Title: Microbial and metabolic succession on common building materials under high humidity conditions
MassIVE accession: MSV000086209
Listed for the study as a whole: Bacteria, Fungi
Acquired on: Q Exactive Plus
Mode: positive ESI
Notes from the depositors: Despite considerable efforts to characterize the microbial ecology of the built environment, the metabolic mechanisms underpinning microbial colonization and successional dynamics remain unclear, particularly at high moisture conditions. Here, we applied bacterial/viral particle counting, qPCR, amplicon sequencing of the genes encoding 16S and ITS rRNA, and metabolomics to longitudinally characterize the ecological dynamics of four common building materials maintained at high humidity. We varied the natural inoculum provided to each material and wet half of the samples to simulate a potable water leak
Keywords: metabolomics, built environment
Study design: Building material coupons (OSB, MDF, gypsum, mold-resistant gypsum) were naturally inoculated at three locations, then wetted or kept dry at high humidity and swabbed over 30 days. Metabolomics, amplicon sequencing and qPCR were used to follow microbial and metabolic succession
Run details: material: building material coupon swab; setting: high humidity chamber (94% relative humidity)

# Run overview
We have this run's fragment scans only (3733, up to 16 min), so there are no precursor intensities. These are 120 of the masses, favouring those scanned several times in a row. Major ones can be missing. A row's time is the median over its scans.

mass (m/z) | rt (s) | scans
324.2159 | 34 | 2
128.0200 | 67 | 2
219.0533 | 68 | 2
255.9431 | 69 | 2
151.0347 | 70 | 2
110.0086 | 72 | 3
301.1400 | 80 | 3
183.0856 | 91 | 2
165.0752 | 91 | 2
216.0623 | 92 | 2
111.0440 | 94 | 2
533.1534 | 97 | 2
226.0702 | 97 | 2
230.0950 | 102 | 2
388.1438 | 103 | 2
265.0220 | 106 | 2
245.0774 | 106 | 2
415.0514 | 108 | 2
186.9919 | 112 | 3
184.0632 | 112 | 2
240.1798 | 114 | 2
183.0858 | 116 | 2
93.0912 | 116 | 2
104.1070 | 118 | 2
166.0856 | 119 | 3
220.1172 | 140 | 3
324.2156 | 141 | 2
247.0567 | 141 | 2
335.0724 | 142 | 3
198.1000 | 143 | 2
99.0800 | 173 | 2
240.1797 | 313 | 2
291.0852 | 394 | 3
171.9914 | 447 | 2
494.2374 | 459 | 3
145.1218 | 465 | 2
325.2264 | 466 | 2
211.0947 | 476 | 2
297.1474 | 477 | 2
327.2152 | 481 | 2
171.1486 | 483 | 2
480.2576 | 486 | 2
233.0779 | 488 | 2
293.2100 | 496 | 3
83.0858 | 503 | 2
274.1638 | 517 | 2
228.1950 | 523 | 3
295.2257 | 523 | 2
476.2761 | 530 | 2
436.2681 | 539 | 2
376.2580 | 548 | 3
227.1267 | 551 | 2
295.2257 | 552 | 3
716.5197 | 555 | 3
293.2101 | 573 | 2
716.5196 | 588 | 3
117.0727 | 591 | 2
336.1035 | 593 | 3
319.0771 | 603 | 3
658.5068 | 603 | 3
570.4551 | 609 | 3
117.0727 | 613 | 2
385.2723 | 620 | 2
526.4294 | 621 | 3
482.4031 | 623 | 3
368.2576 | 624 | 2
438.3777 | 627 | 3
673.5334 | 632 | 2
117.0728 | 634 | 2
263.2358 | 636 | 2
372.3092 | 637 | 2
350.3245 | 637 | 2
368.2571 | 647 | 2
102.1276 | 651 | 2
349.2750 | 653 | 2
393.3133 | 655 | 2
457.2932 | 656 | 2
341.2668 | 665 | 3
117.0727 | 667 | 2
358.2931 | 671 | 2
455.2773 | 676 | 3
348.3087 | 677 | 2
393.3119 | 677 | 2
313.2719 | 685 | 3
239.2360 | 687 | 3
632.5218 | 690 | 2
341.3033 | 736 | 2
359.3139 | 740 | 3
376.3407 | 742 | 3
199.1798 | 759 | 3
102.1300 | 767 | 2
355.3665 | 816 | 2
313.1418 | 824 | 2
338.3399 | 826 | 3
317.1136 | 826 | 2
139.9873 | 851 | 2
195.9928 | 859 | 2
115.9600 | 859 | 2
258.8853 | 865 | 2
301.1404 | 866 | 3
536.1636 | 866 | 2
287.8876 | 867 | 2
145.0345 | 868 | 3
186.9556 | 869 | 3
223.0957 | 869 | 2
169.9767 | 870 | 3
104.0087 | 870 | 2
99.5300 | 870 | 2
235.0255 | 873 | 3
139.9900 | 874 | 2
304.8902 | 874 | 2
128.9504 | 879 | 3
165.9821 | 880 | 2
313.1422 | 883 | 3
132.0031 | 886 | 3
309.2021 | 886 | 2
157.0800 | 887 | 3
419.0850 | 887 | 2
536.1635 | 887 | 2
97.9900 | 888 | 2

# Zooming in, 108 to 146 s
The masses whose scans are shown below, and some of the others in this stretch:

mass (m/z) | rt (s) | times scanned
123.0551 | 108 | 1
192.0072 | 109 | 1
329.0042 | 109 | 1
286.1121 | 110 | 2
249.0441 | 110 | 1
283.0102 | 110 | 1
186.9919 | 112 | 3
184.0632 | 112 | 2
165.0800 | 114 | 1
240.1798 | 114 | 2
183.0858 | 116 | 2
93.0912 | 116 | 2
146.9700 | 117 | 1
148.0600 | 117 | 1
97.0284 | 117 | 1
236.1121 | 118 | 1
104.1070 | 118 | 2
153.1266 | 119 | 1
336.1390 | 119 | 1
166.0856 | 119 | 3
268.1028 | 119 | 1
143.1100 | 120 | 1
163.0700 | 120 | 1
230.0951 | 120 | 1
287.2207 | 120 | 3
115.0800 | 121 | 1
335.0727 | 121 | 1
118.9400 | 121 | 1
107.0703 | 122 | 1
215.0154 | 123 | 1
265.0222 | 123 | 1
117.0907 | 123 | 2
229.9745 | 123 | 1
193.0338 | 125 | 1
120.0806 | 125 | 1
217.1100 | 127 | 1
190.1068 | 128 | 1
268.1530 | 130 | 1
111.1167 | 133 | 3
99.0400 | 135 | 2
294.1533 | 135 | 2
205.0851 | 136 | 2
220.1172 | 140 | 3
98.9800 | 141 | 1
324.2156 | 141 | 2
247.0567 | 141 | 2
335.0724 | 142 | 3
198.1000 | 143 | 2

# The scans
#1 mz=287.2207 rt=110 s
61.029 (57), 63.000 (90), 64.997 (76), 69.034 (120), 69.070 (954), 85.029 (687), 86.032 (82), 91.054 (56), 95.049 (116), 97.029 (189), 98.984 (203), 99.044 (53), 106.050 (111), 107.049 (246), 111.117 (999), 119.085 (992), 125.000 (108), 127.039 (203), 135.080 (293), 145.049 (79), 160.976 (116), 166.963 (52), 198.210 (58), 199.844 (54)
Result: Likely 2,2,4-Trimethyl-1,3-pentadienol diisobutyrate, CC(C)C(=O)OCC(C)(C)C(OC(=O)C(C)C)C(C)C (C16H30O4, [M+H]+). Estimated probability 0.77.
Ranked candidates for C16H30O4 [M+H]+:
  2,2,4-Trimethyl-1,3-pentadienol diisobutyrate, CC(C)C(=O)OCC(C)(C)C(OC(=O)C(C)C)C(C)C, p=0.77
  something else, p=0.23

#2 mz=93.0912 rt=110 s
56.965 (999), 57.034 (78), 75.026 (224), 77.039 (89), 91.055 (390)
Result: No formula scored well. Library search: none.

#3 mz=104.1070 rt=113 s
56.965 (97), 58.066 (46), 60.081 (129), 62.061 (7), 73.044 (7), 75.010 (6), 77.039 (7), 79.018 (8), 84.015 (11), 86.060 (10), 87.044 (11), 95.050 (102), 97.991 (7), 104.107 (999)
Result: Neutral losses: C2H6O to 58.066. Likely Choline, C[N+](C)(C)CCO (C5H14NO, [M]+).

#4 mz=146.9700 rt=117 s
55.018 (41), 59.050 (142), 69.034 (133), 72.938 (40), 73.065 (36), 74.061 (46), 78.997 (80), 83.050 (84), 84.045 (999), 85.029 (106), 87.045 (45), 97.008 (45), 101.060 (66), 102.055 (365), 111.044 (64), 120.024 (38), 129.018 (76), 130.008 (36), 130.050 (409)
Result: No formula scored well. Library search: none.

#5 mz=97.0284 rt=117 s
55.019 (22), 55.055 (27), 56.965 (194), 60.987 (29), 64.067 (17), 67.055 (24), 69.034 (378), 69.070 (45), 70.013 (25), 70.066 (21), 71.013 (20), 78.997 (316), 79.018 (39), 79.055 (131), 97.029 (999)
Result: Neutral losses: H2O to 79.018, CO to 69.034. Tentative composition C5H5O2+. Possibly formed in the source.

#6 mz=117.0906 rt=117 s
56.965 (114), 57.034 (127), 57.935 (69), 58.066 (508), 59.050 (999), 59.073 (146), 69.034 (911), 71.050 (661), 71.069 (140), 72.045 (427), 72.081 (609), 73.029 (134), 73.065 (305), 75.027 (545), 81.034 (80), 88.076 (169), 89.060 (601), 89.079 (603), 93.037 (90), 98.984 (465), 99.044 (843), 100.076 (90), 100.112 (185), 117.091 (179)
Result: Neutral losses: C2H4 to 89.060, C2H6O to 71.050. Tentative composition C6H13O2+. Much of the strong signal is not assigned to this ion.

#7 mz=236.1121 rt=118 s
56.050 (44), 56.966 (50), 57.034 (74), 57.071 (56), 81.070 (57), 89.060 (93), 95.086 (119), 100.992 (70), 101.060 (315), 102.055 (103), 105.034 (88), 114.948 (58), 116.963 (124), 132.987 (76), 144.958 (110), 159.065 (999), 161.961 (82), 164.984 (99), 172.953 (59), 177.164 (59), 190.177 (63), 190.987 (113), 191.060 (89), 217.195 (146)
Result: [M+NH4]+ of C9H14O6; a weak lead is triacetin, CC(=O)OCC(COC(C)=O)OC(C)=O or something close to it. Estimated probability 0.55.
Ranked candidates for C9H14O6 [M+NH4]+:
  triacetin, CC(=O)OCC(COC(C)=O)OC(C)=O, p=0.33
  something else, p=0.67

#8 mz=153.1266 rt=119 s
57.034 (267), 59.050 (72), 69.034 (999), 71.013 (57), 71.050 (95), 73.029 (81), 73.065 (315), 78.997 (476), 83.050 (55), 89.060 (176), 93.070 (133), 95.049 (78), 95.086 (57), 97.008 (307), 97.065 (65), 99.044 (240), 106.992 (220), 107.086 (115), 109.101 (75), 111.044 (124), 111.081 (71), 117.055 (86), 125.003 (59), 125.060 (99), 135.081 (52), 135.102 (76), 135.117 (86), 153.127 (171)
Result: Neutral losses: C2H6O to 107.086. Tentative composition C10H17O+. Estimated probability 0.90.
Ranked candidates for C10H16O [M+H]+:
  Pinocarveol, C=C1C(O)CC2CC1C2(C)C, p=0.04
  Pulegone, CC(C)=C1CCC(C)CC1=O, p=0.04
  Myrtenol, CC1(C)C2CC=C(CO)C1C2, p=0.03
  Fenchone, CC12CCC(C1)C(C)(C)C2=O, p=0.03
  something else, p=0.86

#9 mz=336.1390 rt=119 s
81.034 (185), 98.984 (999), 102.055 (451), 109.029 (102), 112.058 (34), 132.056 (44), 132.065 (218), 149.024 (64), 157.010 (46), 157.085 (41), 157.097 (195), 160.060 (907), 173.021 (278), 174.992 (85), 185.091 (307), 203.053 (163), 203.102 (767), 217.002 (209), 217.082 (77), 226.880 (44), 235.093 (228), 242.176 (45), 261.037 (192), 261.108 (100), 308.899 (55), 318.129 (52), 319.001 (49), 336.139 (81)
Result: Neutral losses: C2H5NO2 to 261.108. Composition C12H22N3O8+; not identified further. Estimated probability 1.00. Likely class: Carboxylic acids and derivatives.

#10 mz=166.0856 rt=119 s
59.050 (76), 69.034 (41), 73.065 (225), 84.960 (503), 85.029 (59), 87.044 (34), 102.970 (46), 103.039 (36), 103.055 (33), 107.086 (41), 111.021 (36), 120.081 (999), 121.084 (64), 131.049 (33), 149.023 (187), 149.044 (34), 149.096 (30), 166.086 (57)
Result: Neutral losses: CH2O2 to 120.081. Likely Phenylalanine, NC(Cc1ccccc1)C(=O)O (C9H11NO2, [M+H]+). Estimated probability 0.86.
Ranked candidates for C9H11NO2 [M+H]+:
  Phenylalanine, NC(Cc1ccccc1)C(=O)O, p=0.86
  something else, p=0.14

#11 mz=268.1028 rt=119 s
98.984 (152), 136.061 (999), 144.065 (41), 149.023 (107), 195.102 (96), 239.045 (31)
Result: Neutral losses: C5H8O4 to 136.061. [M+H]+ of C10H13N5O4; a weak lead is Adenosine, Nc1ncnc2c1ncn2C1OC(CO)C(O)C1O or something close to it. Estimated probability 0.68.
Ranked candidates for C10H13N5O4 [M+H]+:
  Adenosine, Nc1ncnc2c1ncn2C1OC(CO)C(O)C1O, p=0.29
  something else, p=0.71

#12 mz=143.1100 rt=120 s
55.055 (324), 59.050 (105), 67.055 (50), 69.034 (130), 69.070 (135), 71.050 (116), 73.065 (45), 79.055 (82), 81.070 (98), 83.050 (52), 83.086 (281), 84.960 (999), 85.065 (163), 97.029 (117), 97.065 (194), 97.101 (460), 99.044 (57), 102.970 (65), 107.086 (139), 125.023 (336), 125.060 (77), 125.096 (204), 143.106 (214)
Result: No formula scored well. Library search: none.

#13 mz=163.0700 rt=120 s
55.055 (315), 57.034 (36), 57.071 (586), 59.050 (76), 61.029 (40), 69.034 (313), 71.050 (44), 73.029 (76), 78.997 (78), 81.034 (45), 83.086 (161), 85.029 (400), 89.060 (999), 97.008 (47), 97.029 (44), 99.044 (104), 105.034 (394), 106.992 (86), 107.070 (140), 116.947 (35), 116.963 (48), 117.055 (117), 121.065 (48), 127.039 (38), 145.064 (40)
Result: By mass alone: 117.055 C5H9O3+, 107.070 C4H11O3+, 89.060 C4H9O2+, 85.029 C4H5O2+, 73.029 C3H5O2+. Possible markers: 89.060 (polyethylene glycol unit). Candidate ion formulas, none certain: C5H11N2O4+ 0.32. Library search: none.

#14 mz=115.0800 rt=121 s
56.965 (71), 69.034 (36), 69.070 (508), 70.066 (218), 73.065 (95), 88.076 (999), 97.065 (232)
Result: No formula scored well. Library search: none.

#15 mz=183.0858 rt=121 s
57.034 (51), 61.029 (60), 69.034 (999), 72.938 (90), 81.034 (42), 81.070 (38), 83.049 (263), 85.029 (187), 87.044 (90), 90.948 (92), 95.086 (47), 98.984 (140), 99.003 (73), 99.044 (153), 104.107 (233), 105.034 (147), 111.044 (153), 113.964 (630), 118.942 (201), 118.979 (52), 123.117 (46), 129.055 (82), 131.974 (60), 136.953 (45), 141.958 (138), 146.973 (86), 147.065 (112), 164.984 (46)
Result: Neutral losses: 2 H2O to 147.065. [M+H]+ of C6H14O6; a weak lead is Mannitol, OCC(O)C(O)C(O)C(O)CO or something close to it. Estimated probability 0.67.

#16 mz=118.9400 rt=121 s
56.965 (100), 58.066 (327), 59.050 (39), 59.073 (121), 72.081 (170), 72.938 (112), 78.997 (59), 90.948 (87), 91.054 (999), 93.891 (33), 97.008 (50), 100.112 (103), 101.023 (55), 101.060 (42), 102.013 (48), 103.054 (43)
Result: No formula scored well. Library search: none.

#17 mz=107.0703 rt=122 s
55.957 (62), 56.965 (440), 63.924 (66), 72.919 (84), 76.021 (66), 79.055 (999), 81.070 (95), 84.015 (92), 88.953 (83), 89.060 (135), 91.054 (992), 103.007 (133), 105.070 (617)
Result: Neutral losses: H2O to 89.060. Composition C4H11O3+; not identified further. Much of the strong signal is not assigned to this ion.

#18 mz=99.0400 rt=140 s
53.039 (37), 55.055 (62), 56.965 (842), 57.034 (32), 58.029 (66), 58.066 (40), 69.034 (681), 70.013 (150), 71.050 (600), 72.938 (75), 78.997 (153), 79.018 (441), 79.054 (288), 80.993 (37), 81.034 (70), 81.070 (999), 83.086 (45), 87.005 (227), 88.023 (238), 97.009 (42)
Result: No formula scored well. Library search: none.

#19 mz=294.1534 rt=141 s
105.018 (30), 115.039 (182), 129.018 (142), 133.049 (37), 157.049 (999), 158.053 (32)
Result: Likely Triethyl citrate, CCOC(=O)CC(O)(CC(=O)OCC)C(=O)OCC (C12H20O7, [M+NH4]+). Estimated probability 0.88. Likely class: Carboxylic acids and derivatives.
Ranked candidates for C12H20O7 [M+NH4]+:
  Triethyl citrate, CCOC(=O)CC(O)(CC(=O)OCC)C(=O)OCC, p=0.88
  something else, p=0.12

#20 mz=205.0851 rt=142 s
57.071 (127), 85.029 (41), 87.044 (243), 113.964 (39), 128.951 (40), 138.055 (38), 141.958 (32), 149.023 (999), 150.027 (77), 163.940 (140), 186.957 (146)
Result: Neutral losses: C4H8 to 149.023. Composition C12H13O3+; not identified further. This scan alone may not settle the call. Estimated probability 0.95.
Ranked candidates for C12H14O4 [M+H-H2O]+:
  Diethyl phthalate, CCOC(=O)c1ccccc1C(=O)OCC, p=0.20
  Monobutyl phthalate, CCCCOC(=O)c1ccccc1C(=O)O, p=0.11
  something else, p=0.69

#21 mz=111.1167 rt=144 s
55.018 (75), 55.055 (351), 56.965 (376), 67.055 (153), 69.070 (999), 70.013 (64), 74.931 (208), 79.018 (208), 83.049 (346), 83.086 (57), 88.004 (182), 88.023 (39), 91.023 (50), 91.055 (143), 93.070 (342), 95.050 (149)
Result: Neutral losses: C3H6 to 69.070, C4H8 to 55.055. Tentative composition C8H15+.

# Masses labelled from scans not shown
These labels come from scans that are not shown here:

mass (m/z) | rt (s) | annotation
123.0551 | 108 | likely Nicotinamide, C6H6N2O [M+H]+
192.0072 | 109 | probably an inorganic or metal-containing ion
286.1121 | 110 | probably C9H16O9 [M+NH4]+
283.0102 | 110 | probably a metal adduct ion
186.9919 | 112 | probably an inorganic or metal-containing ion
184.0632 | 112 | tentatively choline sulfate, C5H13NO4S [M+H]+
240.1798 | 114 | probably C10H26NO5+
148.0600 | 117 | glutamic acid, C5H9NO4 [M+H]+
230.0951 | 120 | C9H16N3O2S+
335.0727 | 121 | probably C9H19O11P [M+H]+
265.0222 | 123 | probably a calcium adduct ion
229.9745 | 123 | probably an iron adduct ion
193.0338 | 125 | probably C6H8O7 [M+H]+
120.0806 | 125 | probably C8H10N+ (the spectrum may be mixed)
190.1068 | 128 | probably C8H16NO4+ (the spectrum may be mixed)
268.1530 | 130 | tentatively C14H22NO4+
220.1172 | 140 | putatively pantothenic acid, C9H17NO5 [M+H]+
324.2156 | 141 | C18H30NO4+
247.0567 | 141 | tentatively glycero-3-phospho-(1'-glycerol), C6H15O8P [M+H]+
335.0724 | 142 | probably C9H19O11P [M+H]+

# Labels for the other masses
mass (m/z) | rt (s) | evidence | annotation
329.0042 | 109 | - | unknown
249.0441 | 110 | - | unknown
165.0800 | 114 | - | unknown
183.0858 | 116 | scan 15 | tentatively Mannitol or an isomer, C6H14O6 [M+H]+
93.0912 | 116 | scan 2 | unknown
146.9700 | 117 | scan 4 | unknown
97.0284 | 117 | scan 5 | tentatively C5H5O2+
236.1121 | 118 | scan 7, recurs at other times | tentatively triacetin or an isomer, C9H14O6 [M+NH4]+ (perhaps background, or a peak's tail)
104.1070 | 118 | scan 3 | likely Choline, C5H14NO [M]+
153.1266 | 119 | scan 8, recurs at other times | tentatively C10H17O+ (perhaps background, or a peak's tail)
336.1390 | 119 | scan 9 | C12H22N3O8+
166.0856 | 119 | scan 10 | likely Phenylalanine, C9H11NO2 [M+H]+
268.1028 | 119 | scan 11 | tentatively Adenosine or an isomer, C10H13N5O4 [M+H]+
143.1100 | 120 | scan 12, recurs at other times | unknown (perhaps background, or a peak's tail)
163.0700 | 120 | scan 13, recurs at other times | unknown (perhaps background, or a peak's tail)
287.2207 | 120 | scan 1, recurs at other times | likely 2,2,4-Trimethyl-1,3-pentadienol diisobutyrate, C16H30O4 [M+H]+, usually a lab contaminant (perhaps background, or a peak's tail)
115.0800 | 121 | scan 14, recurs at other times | unknown (perhaps background, or a peak's tail)
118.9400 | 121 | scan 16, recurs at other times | unknown (perhaps background, or a peak's tail)
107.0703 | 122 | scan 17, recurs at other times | probably C4H11O3+ (the spectrum may be mixed) (perhaps background, or a peak's tail)
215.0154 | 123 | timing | probably [M+Na]+ of the molecule that gives 193.0338 (C6H8O7)
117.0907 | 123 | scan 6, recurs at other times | tentatively C6H13O2+ (the spectrum may be mixed) (perhaps background, or a peak's tail)
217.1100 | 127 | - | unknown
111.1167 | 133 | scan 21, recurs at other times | tentatively C8H15+ (perhaps background, or a peak's tail)
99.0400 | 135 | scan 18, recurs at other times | unknown (perhaps background, or a peak's tail)
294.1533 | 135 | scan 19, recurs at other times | likely Triethyl citrate, C12H20O7 [M+NH4]+, usually a lab contaminant (perhaps background, or a peak's tail)
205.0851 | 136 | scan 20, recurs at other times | probably C12H13O3+ (perhaps background, or a peak's tail)
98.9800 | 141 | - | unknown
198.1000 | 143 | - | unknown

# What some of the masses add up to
- At 125 s, 2 masses probably come from one molecule, C6H8O7: 193.0338 [M+H]+ and 215.0154 [M+Na]+.